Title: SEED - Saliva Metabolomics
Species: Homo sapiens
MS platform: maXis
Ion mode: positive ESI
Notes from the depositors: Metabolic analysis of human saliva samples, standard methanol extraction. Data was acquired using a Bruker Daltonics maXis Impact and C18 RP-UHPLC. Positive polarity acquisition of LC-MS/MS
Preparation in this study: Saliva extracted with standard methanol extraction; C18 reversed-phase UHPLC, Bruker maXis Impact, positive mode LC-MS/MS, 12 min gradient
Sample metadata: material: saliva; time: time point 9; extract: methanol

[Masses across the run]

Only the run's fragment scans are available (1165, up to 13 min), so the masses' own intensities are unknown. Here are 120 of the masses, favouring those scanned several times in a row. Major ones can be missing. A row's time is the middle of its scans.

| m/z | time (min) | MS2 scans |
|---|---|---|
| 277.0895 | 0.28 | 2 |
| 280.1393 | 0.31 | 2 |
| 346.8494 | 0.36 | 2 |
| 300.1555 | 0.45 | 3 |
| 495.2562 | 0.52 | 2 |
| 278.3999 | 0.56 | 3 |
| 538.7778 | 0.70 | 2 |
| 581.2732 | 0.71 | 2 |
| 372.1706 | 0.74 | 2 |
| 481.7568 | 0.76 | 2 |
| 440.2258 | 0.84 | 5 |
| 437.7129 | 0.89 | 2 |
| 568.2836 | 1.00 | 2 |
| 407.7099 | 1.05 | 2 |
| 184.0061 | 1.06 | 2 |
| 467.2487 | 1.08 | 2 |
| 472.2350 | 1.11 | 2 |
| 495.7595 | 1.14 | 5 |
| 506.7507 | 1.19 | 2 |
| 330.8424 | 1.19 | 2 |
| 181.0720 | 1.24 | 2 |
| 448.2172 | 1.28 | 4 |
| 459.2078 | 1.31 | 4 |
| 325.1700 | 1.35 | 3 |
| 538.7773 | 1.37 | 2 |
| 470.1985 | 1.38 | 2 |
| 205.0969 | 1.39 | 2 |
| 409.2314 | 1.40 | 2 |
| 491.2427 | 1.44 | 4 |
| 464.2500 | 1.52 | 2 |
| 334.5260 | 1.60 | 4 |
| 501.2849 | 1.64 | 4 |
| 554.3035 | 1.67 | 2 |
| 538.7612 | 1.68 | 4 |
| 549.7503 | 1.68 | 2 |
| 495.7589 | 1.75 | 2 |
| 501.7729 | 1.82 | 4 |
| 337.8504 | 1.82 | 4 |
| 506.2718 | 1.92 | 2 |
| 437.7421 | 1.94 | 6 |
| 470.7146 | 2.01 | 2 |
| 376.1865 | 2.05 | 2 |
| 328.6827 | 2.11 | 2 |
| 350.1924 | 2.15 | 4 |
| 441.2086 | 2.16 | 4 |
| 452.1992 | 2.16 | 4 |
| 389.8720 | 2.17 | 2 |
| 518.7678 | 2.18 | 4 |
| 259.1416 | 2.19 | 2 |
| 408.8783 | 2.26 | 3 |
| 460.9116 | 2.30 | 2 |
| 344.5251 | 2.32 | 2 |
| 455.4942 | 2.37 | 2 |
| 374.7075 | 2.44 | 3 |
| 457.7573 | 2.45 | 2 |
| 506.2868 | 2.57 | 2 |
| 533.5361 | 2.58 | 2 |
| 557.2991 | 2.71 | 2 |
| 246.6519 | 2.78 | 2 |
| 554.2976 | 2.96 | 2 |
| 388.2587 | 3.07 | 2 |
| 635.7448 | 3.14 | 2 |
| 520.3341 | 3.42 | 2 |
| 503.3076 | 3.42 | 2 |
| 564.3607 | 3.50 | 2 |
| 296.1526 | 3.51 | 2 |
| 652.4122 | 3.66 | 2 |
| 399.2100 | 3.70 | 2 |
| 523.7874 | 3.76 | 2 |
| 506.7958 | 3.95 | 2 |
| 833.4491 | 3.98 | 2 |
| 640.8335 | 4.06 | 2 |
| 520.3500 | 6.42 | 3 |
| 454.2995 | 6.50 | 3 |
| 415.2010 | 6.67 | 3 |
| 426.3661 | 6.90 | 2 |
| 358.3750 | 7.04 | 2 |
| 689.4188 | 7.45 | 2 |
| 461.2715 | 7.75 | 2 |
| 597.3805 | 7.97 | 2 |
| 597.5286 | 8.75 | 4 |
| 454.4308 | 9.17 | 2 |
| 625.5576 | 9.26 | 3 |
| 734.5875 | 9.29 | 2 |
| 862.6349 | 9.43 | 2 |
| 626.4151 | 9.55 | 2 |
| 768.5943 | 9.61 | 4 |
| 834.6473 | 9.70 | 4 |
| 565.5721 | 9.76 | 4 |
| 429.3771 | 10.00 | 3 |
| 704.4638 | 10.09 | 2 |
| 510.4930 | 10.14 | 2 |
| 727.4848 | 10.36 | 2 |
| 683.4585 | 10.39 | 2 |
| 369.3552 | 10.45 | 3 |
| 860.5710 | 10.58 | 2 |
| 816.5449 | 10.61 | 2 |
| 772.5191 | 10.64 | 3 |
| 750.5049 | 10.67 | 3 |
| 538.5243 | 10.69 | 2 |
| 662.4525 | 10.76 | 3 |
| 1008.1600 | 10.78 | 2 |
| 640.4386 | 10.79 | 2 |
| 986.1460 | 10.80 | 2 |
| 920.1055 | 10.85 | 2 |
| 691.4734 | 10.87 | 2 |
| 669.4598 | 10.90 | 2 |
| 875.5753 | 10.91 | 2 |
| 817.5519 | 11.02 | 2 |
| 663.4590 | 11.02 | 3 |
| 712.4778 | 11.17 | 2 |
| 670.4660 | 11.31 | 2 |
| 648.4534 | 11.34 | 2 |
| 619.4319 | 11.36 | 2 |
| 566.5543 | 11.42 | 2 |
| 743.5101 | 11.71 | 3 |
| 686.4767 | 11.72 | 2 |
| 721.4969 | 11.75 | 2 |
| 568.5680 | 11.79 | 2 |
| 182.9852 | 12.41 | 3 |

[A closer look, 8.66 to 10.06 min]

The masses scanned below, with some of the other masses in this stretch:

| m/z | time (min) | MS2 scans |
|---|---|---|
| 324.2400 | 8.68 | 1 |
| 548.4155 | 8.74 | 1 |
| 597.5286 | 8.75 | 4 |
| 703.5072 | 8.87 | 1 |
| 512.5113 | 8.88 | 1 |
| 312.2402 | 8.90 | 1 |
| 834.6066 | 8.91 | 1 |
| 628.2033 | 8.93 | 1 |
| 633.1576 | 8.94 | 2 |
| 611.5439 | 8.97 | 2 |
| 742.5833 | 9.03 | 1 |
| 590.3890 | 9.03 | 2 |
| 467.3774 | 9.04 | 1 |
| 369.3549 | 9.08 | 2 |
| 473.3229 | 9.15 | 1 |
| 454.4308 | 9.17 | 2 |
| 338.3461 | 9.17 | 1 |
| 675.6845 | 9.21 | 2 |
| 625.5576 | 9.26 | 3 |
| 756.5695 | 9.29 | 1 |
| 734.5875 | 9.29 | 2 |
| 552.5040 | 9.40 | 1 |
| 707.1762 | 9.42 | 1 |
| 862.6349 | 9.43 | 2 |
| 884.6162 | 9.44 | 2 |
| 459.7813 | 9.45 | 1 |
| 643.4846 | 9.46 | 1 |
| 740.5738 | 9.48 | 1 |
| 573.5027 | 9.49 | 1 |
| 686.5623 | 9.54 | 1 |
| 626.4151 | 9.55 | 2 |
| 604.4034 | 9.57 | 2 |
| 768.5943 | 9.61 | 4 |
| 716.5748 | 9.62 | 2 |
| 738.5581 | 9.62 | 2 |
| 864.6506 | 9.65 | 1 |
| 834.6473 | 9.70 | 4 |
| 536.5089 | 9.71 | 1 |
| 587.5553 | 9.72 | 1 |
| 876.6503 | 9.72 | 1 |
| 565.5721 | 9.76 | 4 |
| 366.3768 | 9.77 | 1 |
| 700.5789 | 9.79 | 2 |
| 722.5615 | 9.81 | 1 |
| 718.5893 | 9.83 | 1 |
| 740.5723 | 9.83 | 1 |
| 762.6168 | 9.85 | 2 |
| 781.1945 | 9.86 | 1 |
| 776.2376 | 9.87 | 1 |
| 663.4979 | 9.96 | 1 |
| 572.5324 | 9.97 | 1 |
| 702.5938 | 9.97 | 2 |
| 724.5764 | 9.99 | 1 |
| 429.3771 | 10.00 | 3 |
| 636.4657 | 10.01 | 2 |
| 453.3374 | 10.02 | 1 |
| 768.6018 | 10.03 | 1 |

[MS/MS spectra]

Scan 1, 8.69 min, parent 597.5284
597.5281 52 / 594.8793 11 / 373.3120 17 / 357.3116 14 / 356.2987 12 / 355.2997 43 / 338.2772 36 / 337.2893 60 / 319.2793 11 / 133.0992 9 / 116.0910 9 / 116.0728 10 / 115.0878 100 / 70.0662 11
C35H69N2O5+; most likely C35H68N2O5 as [M+H]+. No structure assigned. A better scan would help confirm this. Confidence 0.72.
Annotated peaks: 597.5281 = precursor | 357.3116 = C20H41N2O3+ | 355.2997 = C20H39N2O3+ | 337.2893 = C20H37N2O2+ | 133.0992 = C5H13N2O2+ | 115.0878 = C5H11N2O+ | 70.0662 = C4H8N+

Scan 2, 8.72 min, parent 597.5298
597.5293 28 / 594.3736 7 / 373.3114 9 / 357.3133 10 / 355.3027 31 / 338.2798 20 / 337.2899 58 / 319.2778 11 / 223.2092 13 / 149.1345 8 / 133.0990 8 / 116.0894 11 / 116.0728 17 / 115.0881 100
Low-mass fragments fit 149.1345 C11H17+, 115.0881 C5H11N2O+.

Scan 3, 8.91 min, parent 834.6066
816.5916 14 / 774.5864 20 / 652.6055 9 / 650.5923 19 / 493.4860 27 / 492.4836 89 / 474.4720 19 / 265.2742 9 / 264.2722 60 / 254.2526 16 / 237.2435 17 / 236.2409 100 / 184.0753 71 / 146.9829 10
Losses from the precursor: H2O to 816.5916, C2H4O2 to 774.5864.

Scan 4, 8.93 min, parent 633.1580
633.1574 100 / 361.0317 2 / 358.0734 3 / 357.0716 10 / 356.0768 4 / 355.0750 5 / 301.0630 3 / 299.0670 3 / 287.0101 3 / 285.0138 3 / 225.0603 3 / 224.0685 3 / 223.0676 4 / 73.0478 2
Candidate ion formulas, none certain: C26H34O16P+ 0.15.

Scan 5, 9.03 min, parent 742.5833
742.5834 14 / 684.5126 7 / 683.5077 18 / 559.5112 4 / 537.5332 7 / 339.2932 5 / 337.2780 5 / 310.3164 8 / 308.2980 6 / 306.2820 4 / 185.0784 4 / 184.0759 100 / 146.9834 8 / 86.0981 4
Likely the lipid PC O-34:3 (C42H80NO7P, [M+H]+). Confidence 0.76.
Annotated peaks: 742.5834 = precursor | 683.5077 = C39H72O7P+ | 308.2980 = C20H38NO+ | 184.0759 = C12H10NO+ | 146.9834 = C4H4O4P+

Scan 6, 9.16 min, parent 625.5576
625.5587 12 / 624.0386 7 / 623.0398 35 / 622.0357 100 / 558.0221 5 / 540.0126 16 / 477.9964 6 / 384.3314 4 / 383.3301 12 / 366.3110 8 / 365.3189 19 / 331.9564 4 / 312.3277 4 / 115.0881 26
Tentative composition C37H73N2O5+. A better scan would help confirm this. Much of the strong signal is not assigned to this ion.

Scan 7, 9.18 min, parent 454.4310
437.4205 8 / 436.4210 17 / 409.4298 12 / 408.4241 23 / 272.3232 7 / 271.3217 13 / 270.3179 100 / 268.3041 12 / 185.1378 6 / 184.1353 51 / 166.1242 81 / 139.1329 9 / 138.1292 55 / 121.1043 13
[M+H]+ of C28H55NO3; a weak lead is 10-(octadecylamino)-10-oxodecanoic acid, CCCCCCCCCCCCCCCCCCNC(=O)CCCCCCCCC(=O)O or something close to it. Confidence 0.69.
Annotated peaks: 436.4210 = C28H54NO2+ | 408.4241 = C27H54NO+ | 270.3179 = C18H40N+ | 184.1353 = C10H18NO2+ | 166.1242 = C10H16NO+ | 138.1292 = C9H16N+

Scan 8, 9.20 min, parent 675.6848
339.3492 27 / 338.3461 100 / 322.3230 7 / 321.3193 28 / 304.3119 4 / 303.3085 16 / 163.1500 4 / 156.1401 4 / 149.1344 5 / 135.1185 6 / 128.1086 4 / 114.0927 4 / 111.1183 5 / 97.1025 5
Ion formula C44H87N2O2+; adduct and structure open. Confidence 0.99.
Annotated peaks: 338.3461 = C22H44NO+ | 321.3193 = C22H41O+ | 303.3085 = C22H39+ | 149.1344 = C11H17+ | 135.1185 = C10H15+ | 128.1086 = C7H14NO+ | 111.1183 = C8H15+ | 97.1025 = C7H13+

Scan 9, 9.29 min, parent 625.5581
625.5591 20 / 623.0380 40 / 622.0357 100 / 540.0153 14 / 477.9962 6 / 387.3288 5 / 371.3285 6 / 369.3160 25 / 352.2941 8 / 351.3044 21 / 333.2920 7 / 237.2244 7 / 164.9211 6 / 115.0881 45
Ion formula C37H73N2O5+; adduct and structure open. Much of the strong signal is not assigned to this ion.

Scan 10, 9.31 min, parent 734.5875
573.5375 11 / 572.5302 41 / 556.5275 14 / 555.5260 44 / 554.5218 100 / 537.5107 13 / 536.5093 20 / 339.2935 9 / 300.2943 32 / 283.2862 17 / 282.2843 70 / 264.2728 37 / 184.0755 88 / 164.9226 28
Losses from the precursor: C6H10O5 to 572.5302, C6H12O6 to 554.5218.

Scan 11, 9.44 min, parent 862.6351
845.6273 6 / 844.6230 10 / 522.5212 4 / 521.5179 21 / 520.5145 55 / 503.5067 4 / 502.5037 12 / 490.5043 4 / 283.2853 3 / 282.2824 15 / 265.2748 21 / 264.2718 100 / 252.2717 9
Tentatively the lipid Hex2Cer 34:1;O2 (C46H87NO13, [M+H]+). Confidence 0.62.
Annotated peaks: 844.6230 = C46H86NO12+ | 520.5145 = C34H66NO2+ | 502.5037 = C34H64NO+ | 282.2824 = C18H36NO+ | 264.2718 = C18H34N+ | 252.2717 = C17H34N+

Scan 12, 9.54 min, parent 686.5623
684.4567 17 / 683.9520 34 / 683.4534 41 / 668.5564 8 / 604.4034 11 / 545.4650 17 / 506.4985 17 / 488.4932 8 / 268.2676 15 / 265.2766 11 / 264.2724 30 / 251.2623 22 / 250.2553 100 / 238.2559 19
HexCer 33:1;O2, C39H75NO8, [M+H]+; hexosylceramide by its class-specific fragments.
Annotated peaks: 506.4985 = C33H64NO2+ | 250.2553 = C17H32N+ | 238.2559 = C16H32N+

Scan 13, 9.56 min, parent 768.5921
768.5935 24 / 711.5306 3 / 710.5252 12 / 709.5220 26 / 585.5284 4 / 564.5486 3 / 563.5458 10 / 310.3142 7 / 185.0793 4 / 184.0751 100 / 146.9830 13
Best formula C42H84NO7P as [M+Na]+; not identified further.
Annotated peaks: 768.5935 = precursor | 709.5220 = C39H75NaO7P+ | 563.5458 = C37H71O3+ | 310.3142 = C20H40NO+

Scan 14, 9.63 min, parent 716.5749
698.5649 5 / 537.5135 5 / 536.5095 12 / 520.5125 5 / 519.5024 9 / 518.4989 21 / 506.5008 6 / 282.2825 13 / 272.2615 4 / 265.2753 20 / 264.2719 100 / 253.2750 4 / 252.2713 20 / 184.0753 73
Candidate ion formulas, none certain: C40H78NO9+ 0.28; C44H79NO4P+ 0.11. Losses from the precursor: C6H12O6 to 536.5095.

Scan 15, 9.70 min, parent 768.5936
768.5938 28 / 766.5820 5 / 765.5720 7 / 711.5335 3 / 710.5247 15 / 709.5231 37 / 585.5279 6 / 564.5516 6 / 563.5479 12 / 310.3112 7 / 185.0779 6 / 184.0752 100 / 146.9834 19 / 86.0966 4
Formula C42H84NO7P ([M+Na]+), rings plus double bonds: 2. No structure assigned.
Annotated peaks: 768.5938 = precursor | 709.5231 = C39H75NaO7P+ | 310.3112 = C20H40NO+

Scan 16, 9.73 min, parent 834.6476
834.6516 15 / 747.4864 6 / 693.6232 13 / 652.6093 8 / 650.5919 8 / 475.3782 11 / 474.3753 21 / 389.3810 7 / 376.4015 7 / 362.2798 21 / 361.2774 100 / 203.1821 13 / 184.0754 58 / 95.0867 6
Losses from the precursor: C2H8NO4P to 693.6232. Low-mass fragments fit 95.0867 C7H11+.

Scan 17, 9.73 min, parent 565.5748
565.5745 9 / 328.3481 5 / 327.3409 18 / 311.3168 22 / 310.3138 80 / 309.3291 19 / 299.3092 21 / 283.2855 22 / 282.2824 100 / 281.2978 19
[M+H]+ of C36H72N2O2; probably N-[2-(hexadecanoylamino)ethyl]octadecanamide, CCCCCCCCCCCCCCCCCC(=O)NCCNC(=O)CCCCCCCCCCCCCCC or a near isomer. Confidence 0.73.
Annotated peaks: 565.5745 = precursor | 327.3409 = C20H43N2O+ | 310.3138 = C20H40NO+ | 309.3291 = C20H41N2+ | 299.3092 = C18H39N2O+ | 282.2824 = C18H36NO+ | 281.2978 = C18H37N2+

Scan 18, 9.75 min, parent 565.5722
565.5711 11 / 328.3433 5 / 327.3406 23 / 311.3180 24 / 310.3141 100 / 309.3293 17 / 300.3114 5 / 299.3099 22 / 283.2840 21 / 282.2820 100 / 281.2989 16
[M+H]+ of C36H72N2O2; probably N-[2-(hexadecanoylamino)ethyl]octadecanamide, CCCCCCCCCCCCCCCCCC(=O)NCCNC(=O)CCCCCCCCCCCCCCC or a near isomer. Confidence 0.73.
Annotated peaks: 565.5711 = precursor | 327.3406 = C20H43N2O+ | 310.3141 = C20H40NO+ | 309.3293 = C20H41N2+ | 299.3099 = C18H39N2O+ | 282.2820 = C18H36NO+ | 281.2989 = C18H37N2+

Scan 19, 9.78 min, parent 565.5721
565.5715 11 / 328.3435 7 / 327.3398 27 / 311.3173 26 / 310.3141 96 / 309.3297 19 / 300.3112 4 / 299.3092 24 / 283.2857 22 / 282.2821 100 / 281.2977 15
[M+H]+ of C36H72N2O2; probably N-[2-(hexadecanoylamino)ethyl]octadecanamide, CCCCCCCCCCCCCCCCCC(=O)NCCNC(=O)CCCCCCCCCCCCCCC or a near isomer. Confidence 0.73.
Annotated peaks: 565.5715 = precursor | 327.3398 = C20H43N2O+ | 310.3141 = C20H40NO+ | 309.3297 = C20H41N2+ | 299.3092 = C18H39N2O+ | 282.2821 = C18H36NO+ | 281.2977 = C18H37N2+

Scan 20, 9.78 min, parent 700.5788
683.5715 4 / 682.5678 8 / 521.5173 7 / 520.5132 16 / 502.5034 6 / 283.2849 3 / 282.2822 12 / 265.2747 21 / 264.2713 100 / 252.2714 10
Tentative: HexCer 18:1;O2/16:0 (C40H77NO8, [M+H]+).
Annotated peaks: 682.5678 = C40H76NO7+ | 520.5132 = C34H66NO2+ | 282.2822 = C18H36NO+ | 264.2713 = C18H34N+ | 252.2714 = C17H34N+

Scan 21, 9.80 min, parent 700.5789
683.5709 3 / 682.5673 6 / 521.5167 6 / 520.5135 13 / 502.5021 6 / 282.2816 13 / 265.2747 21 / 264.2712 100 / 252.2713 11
[M+H]+ of C40H77NO8. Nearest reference: HexCer 18:1;O2/16:0; the fit is partial.
Annotated peaks: 682.5673 = C40H76NO7+ | 520.5135 = C34H66NO2+ | 282.2816 = C18H36NO+ | 264.2712 = C18H34N+ | 252.2713 = C17H34N+

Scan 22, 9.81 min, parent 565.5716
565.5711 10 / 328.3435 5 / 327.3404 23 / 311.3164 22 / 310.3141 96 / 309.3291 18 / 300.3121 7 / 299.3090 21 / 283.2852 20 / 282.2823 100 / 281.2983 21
[M+H]+ of C36H72N2O2; probably N-[2-(hexadecanoylamino)ethyl]octadecanamide, CCCCCCCCCCCCCCCCCC(=O)NCCNC(=O)CCCCCCCCCCCCCCC or a near isomer. Confidence 0.73. Class: Fatty Acyls.
Annotated peaks: 565.5711 = precursor | 327.3404 = C20H43N2O+ | 310.3141 = C20H40NO+ | 309.3291 = C20H41N2+ | 299.3090 = C18H39N2O+ | 282.2823 = C18H36NO+ | 281.2983 = C18H37N2+

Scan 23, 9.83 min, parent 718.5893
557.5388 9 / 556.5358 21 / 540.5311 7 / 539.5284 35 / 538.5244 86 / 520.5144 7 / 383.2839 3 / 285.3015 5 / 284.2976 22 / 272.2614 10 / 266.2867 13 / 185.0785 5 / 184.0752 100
Candidate ion formulas, none certain: C40H80NO9+ 0.23. Losses from the precursor: C6H10O5 to 556.5358, C6H12O6 to 538.5244.

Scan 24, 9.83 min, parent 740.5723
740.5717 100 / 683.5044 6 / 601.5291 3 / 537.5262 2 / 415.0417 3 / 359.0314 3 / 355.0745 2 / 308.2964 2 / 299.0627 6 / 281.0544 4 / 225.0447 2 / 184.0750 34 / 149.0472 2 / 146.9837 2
Candidate ion formulas, none certain: C42H78NO9+ 0.11.

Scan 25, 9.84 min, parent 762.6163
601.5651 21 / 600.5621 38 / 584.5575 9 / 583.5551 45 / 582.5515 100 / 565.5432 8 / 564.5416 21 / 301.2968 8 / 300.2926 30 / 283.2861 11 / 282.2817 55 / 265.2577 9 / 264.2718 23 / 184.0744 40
Tentative: HexCer 36:0;O4 (C42H83NO10, [M+H]+).
Annotated peaks: 582.5515 = C36H72NO4+ | 564.5416 = C36H70NO3+ | 282.2817 = C18H36NO+ | 264.2718 = C18H34N+

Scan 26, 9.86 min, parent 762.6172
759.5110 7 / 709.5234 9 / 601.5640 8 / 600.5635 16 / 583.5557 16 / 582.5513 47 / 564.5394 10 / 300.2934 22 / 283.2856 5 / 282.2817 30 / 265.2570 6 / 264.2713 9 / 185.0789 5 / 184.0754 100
Losses from the precursor: C6H10O5 to 600.5635, C6H12O6 to 582.5513.

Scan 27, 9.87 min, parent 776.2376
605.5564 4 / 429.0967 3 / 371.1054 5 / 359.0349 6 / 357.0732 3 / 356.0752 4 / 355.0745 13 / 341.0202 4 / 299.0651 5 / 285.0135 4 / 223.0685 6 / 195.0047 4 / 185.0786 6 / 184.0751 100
Reads as siloxane background ion. Confidence 0.95.

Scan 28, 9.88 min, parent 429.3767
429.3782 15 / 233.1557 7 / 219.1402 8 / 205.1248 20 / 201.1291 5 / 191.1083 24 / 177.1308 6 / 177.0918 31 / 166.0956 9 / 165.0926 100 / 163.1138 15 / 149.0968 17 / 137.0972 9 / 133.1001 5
Ion formula C29H49O2+; adduct and structure open. Confidence 0.98.
Possible structures for C29H48O2 [M+H]+ (probability): 0.26 Cc1c(C)c2c(c(C)c1O)CCC(C)(C=CCC(C)CCCC(C)CCCC(C)C)O2 | 0.74 something else
Annotated peaks: 429.3782 = precursor | 233.1557 = C15H21O2+ | 219.1402 = C14H19O2+ | 205.1248 = C13H17O2+ | 201.1291 = C14H17O+ | 191.1083 = C12H15O2+ | 177.0918 = C11H13O2+ | 165.0926 = C10H13O2+ | 163.1138 = C11H15O+ | 149.0968 = C10H13O+ | 137.0972 = C9H13O+ | 133.1001 = C10H13+

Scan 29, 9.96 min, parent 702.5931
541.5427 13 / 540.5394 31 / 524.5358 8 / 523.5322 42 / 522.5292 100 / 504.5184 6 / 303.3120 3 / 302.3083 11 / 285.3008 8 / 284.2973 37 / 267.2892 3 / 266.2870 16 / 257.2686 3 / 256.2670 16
Tentatively the lipid HexCer 34:0;O2 (C40H79NO8, [M+H]+). Confidence 0.64.
Annotated peaks: 540.5394 = C34H70NO3+ | 522.5292 = C34H68NO2+ | 504.5184 = C34H66NO+ | 302.3083 = C18H40NO2+ | 284.2973 = C18H38NO+ | 266.2870 = C18H36N+ | 256.2670 = C16H34NO+

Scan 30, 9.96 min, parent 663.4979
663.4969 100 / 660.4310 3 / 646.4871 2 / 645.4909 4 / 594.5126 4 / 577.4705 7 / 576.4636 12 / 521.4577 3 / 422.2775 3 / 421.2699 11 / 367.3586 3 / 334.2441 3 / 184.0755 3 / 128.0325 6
C36H68N2NaO7+; most likely C36H68N2O7 as [M+Na]+. No structure assigned. A better scan would help confirm this. Confidence 0.87.
Possible structures for C36H68N2O7 [M+Na]+ (probability): 0.27 CC(C)CCCCCCCCCCCC(=O)OC(CCCCCCCCCCC(C)C)CC(=O)NCC(=O)NC(CO)C(=O)O | 0.09 Topostin D (D640), CCCCCCCCCCCCCC(CC(=O)NCC(=O)NC(CO)C(=O)O)OC(=O)CCCCCCCCCCCC(C)C | 0.03 NAGlySer 15:0/16:0, CCCCCCCCCCCCCCC(=O)OC(CCCCCCCC)CCCCCCC(=O)NCC(=O)NC(CO)C(=O)O | 0.61 something else
Annotated peaks: 663.4969 = precursor | 594.5126 = C36H68NO5+ | 421.2699 = C21H38N2NaO5+ | 367.3586 = C24H47O2+ | 128.0325 = C3H7NNaO3+

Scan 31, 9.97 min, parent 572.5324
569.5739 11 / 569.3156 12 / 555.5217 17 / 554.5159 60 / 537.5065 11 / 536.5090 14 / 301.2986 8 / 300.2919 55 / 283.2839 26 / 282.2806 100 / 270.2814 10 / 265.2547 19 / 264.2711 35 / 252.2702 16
C34H70NO5+; most likely C34H69NO5 as [M+H]+. No structure assigned. Confidence 0.95.
Annotated peaks: 554.5159 = C34H68NO4+ | 536.5090 = C34H66NO3+ | 300.2919 = C18H38NO2+ | 282.2806 = C18H36NO+ | 270.2814 = C17H36NO+ | 265.2547 = C18H33O+ | 264.2711 = C18H34N+ | 252.2702 = C17H34N+

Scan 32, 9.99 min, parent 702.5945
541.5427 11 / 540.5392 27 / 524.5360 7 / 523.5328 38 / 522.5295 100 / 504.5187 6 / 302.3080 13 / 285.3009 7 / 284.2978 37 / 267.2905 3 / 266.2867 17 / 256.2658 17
Tentative: HexCer 34:0;O2 (C40H79NO8, [M+H]+).
Annotated peaks: 540.5392 = C34H70NO3+ | 522.5295 = C34H68NO2+ | 284.2978 = C18H38NO+ | 266.2867 = C18H36N+ | 256.2658 = C16H34NO+

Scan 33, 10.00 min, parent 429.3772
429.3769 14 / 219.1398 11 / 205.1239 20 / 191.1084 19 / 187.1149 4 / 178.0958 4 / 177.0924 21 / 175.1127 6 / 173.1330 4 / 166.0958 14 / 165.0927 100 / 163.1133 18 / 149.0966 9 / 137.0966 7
Ion formula C29H49O2+; adduct and structure open. Confidence 0.98. Class: Prenol lipids.
Possible structures for C29H48O2 [M+H]+ (probability): 0.26 Cc1c(C)c2c(c(C)c1O)CCC(C)(C=CCC(C)CCCC(C)CCCC(C)C)O2 | 0.74 something else
Annotated peaks: 429.3769 = precursor | 219.1398 = C14H19O2+ | 205.1239 = C13H17O2+ | 191.1084 = C12H15O2+ | 177.0924 = C11H13O2+ | 175.1127 = C12H15O+ | 173.1330 = C13H17+ | 165.0927 = C10H13O2+ | 163.1133 = C11H15O+ | 149.0966 = C10H13O+ | 137.0966 = C9H13O+

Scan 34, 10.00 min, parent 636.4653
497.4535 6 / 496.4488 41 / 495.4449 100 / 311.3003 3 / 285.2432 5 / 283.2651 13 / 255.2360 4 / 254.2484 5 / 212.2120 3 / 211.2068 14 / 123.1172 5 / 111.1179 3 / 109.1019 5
C33H66NO8P, [M+H]+: PE 14:0_14:0 or an isomer (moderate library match).
Annotated peaks: 495.4449 = C31H59O4+ | 285.2432 = C17H33O3+ | 254.2484 = C16H32NO+ | 211.2068 = C14H27O+ | 123.1172 = C9H15+ | 111.1179 = C8H15+ | 109.1019 = C8H13+

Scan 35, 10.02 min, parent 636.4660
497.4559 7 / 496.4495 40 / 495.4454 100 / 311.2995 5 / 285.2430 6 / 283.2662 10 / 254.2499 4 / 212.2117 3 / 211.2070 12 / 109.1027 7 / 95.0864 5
Ion formula C33H67NO8P+; adduct and structure open. Confidence 1.00.
Annotated peaks: 497.4559 = C31H61O4+ | 495.4454 = C31H59O4+ | 285.2430 = C17H33O3+ | 283.2662 = C18H35O2+ | 211.2070 = C14H27O+ | 109.1027 = C8H13+ | 95.0864 = C7H11+

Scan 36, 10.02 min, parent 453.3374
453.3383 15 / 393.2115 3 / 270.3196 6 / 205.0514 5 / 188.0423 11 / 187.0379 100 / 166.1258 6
Tentative composition C28H46NaO3+. Confidence 0.58.
Possible structures for C28H46O3 [M+Na]+ (probability): 0.11 Cc1c(O)cc2c(c1C=O)OC(C)(CCCC(C)CCCC(C)CCCC(C)C)CC2 | 0.10 Cc1cc(O)c(C=O)c2c1OC(C)(CCCC(C)CCCC(C)CCCC(C)C)CC2 | 0.06 CC(=O)c1c(O)ccc2c1OC(C)(CCCC(C)CCCC(C)CCCC(C)C)CC2 | 0.04 CC(=O)c1cc2c(cc1O)OC(C)(CCCC(C)CCCC(C)CCCC(C)C)CC2 | 0.69 something else

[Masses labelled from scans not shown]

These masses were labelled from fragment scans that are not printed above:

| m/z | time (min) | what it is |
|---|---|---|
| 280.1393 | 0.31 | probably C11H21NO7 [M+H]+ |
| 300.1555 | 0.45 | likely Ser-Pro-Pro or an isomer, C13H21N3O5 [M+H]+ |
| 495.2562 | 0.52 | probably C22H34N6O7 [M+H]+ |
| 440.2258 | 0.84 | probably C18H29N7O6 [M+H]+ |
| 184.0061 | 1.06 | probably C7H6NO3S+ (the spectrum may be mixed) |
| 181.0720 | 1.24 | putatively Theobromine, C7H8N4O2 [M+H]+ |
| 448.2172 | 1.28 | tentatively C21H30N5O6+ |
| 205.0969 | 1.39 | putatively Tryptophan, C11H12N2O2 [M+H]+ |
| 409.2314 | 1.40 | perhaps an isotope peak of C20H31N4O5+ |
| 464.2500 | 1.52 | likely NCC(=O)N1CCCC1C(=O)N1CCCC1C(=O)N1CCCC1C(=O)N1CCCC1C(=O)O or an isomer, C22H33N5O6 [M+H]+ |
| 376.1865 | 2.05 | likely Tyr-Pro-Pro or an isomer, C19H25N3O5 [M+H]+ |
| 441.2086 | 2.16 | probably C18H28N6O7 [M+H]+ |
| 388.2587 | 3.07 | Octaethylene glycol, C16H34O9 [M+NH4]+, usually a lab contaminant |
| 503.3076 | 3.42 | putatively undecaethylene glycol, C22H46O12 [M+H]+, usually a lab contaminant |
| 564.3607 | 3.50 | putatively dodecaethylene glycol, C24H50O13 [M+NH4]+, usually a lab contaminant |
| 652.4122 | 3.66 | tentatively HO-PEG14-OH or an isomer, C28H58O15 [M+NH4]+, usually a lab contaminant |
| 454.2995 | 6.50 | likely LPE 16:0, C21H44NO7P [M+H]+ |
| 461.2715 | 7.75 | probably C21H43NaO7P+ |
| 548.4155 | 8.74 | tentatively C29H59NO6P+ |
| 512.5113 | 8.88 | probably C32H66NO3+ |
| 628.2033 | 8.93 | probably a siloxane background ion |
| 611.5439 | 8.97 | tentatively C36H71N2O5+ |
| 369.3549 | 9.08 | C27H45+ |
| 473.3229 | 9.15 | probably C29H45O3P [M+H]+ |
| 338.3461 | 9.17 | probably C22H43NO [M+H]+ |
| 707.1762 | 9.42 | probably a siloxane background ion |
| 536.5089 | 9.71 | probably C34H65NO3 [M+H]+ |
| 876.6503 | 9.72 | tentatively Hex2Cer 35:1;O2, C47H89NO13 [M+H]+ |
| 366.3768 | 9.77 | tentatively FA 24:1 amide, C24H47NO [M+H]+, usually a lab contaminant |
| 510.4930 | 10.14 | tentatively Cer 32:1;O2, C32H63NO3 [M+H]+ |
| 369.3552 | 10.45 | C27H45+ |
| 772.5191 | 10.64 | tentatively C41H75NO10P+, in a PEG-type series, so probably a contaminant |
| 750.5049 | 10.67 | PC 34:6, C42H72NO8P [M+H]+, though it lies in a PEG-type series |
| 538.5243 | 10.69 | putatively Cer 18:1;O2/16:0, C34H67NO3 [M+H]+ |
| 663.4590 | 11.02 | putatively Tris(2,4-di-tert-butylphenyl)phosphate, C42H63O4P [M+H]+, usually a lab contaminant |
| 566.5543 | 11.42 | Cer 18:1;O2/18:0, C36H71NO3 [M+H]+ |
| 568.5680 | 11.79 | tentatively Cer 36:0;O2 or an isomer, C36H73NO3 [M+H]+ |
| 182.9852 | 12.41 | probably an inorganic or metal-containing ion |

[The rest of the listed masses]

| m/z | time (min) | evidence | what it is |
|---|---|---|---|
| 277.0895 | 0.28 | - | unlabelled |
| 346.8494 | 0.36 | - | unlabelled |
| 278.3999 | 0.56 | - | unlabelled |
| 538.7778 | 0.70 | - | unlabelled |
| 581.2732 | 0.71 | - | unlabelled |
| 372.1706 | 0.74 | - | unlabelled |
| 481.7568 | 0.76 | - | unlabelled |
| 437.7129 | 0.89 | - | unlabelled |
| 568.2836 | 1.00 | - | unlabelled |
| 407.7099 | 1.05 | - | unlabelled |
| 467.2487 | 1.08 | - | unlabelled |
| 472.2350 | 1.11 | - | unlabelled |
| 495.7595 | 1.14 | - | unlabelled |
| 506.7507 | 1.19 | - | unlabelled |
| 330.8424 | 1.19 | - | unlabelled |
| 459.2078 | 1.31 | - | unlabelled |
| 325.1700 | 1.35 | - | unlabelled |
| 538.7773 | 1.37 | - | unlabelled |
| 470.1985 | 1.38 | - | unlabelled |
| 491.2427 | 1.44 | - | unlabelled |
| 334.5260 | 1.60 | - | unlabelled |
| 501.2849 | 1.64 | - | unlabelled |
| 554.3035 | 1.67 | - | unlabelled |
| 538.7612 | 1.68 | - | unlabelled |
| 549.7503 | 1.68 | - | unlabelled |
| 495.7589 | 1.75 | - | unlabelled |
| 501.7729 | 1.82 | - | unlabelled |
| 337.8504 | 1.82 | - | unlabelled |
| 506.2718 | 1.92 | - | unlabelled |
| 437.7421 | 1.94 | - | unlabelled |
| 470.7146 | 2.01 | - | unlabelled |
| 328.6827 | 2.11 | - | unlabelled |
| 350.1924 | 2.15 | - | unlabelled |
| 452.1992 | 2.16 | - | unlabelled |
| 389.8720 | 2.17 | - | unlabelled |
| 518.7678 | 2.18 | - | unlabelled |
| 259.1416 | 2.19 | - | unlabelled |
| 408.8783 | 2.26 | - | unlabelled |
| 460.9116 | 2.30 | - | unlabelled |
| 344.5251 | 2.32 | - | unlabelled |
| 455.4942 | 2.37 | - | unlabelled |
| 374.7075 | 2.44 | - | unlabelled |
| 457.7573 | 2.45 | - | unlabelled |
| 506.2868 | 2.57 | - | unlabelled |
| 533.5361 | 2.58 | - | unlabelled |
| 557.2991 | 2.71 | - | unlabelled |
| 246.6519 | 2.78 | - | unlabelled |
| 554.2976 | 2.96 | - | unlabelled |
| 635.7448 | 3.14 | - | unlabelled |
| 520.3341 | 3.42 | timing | probably [M+NH4]+ of the molecule that gives 503.3076 (putatively undecaethylene glycol), usually a lab contaminant |
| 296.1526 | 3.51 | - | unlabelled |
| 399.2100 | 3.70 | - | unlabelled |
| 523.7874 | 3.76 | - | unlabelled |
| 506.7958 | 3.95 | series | likely an ethoxylated polymer, one of a series 44.026 Da apart in neutral mass |
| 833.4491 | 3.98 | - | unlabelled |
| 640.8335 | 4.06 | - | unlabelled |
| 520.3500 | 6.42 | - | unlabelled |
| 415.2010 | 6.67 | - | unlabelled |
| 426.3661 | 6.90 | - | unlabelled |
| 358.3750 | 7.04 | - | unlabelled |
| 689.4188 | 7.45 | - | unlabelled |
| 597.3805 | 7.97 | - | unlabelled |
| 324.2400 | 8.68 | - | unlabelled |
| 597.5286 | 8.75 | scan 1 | probably C35H68N2O5 [M+H]+ |
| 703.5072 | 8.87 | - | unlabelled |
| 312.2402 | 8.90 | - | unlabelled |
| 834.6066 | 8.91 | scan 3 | unlabelled |
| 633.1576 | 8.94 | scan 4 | unlabelled |
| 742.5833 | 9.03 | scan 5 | likely PC O-34:3, C42H80NO7P [M+H]+ |
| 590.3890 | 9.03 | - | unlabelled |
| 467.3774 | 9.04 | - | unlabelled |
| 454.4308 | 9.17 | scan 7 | tentatively 10-(octadecylamino)-10-oxodecanoic acid or an isomer, C28H55NO3 [M+H]+, usually a lab contaminant |
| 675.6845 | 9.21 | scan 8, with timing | probably [2M+H]+ of the molecule that gives 338.3461 (C22H43NO) |
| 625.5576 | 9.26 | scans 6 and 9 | tentatively C37H73N2O5+ (the spectrum may be mixed) |
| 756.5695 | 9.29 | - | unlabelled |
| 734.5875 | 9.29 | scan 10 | unlabelled |
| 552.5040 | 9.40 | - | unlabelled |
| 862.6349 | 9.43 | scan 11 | tentatively Hex2Cer 34:1;O2, C46H87NO13 [M+H]+ |
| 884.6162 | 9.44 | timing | probably [M+Na]+ of the molecule that gives 862.6349 (tentatively Hex2Cer 34:1;O2) |
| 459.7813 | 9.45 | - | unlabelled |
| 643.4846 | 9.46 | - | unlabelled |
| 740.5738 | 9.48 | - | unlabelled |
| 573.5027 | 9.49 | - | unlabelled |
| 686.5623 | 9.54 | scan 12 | HexCer 33:1;O2, C39H75NO8 [M+H]+ |
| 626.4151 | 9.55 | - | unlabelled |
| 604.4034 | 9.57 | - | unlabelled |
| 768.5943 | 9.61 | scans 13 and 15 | probably C42H84NO7P [M+Na]+ |
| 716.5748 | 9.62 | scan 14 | unlabelled |
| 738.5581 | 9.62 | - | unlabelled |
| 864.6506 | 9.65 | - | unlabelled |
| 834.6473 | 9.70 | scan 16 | unlabelled |
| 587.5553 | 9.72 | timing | probably [M+Na]+ of the molecule that gives 565.5721 (likely N-[2-(hexadecanoylamino)ethyl]octadecanamide or an isomer), usually a lab contaminant |
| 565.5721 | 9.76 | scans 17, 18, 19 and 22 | likely N-[2-(hexadecanoylamino)ethyl]octadecanamide or an isomer, C36H72N2O2 [M+H]+, usually a lab contaminant |
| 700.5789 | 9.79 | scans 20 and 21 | tentatively HexCer 18:1;O2/16:0 or an isomer, C40H77NO8 [M+H]+ |
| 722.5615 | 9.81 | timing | probably [M+Na]+ of the molecule that gives 700.5789 (tentatively HexCer 18:1;O2/16:0 or an isomer) |
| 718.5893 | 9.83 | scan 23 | unlabelled |
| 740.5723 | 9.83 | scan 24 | unlabelled |
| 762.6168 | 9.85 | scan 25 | tentatively HexCer 36:0;O4 or an isomer, C42H83NO10 [M+H]+ |
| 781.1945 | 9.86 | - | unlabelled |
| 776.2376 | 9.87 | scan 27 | probably a siloxane background ion |
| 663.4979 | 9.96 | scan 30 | probably C36H68N2O7 [M+Na]+ |
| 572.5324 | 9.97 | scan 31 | probably C34H69NO5 [M+H]+ |
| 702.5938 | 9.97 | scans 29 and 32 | tentatively HexCer 34:0;O2, C40H79NO8 [M+H]+ |
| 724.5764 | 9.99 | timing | probably [M+Na]+ of the molecule that gives 702.5938 (tentatively HexCer 34:0;O2) |
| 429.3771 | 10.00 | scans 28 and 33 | C29H49O2+ |
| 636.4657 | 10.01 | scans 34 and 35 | tentatively PE 14:0_14:0 or an isomer, C33H66NO8P [M+H]+ |
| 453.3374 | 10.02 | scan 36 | tentatively C28H46NaO3+ |
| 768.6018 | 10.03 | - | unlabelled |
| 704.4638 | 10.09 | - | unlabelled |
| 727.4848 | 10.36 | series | likely an ethoxylated polymer, one of a series 44.026 Da apart in neutral mass |
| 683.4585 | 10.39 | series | likely an ethoxylated polymer, one of a series 44.026 Da apart in neutral mass |
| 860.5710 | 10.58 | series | likely an ethoxylated polymer, one of a series 44.026 Da apart in neutral mass |
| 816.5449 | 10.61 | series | likely an ethoxylated polymer, one of a series 44.026 Da apart in neutral mass |
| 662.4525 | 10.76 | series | likely an ethoxylated polymer, one of a series 44.026 Da apart in neutral mass |
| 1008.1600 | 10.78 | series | likely an ethoxylated polymer, one of a series 44.026 Da apart in neutral mass |
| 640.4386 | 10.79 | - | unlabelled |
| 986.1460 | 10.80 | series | likely an ethoxylated polymer, one of a series 44.026 Da apart in neutral mass |
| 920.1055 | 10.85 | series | likely an ethoxylated polymer, one of a series 44.026 Da apart in neutral mass |
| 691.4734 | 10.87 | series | likely an ethoxylated polymer, one of a series 44.026 Da apart in neutral mass |
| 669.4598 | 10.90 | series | likely an ethoxylated polymer, one of a series 44.026 Da apart in neutral mass |
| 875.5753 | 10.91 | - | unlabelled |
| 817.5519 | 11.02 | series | likely an ethoxylated polymer, one of a series 44.026 Da apart in neutral mass |
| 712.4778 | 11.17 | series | likely an ethoxylated polymer, one of a series 44.026 Da apart in neutral mass |
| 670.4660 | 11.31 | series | likely an ethoxylated polymer, one of a series 44.026 Da apart in neutral mass |
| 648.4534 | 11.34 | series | likely an ethoxylated polymer, one of a series 44.026 Da apart in neutral mass |
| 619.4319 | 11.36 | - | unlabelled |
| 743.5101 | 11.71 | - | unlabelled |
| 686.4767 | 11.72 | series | likely an ethoxylated polymer, one of a series 44.026 Da apart in neutral mass |
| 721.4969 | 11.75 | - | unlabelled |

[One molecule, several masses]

- At 3.42 min, 2 masses probably come from one molecule, putatively undecaethylene glycol (C22H46O12), usually a lab contaminant: 503.3076 [M+H]+ and 520.3341 [M+NH4]+.
- At 9.17 min, 2 masses probably come from one molecule, C22H43NO: 338.3461 [M+H]+ and 675.6845 [2M+H]+.
- At 9.43 min, 2 masses probably come from one molecule, tentatively Hex2Cer 34:1;O2 (C46H87NO13): 862.6349 [M+H]+ and 884.6162 [M+Na]+.
- At 9.76 min, 2 masses probably come from one molecule, likely N-[2-(hexadecanoylamino)ethyl]octadecanamide or an isomer (C36H72N2O2), usually a lab contaminant: 565.5721 [M+H]+ and 587.5553 [M+Na]+.
- At 9.79 min, 2 masses probably come from one molecule, tentatively HexCer 18:1;O2/16:0 or an isomer (C40H77NO8): 700.5789 [M+H]+ and 722.5615 [M+Na]+.
- At 9.97 min, 2 masses probably come from one molecule, tentatively HexCer 34:0;O2 (C40H79NO8): 702.5938 [M+H]+ and 724.5764 [M+Na]+.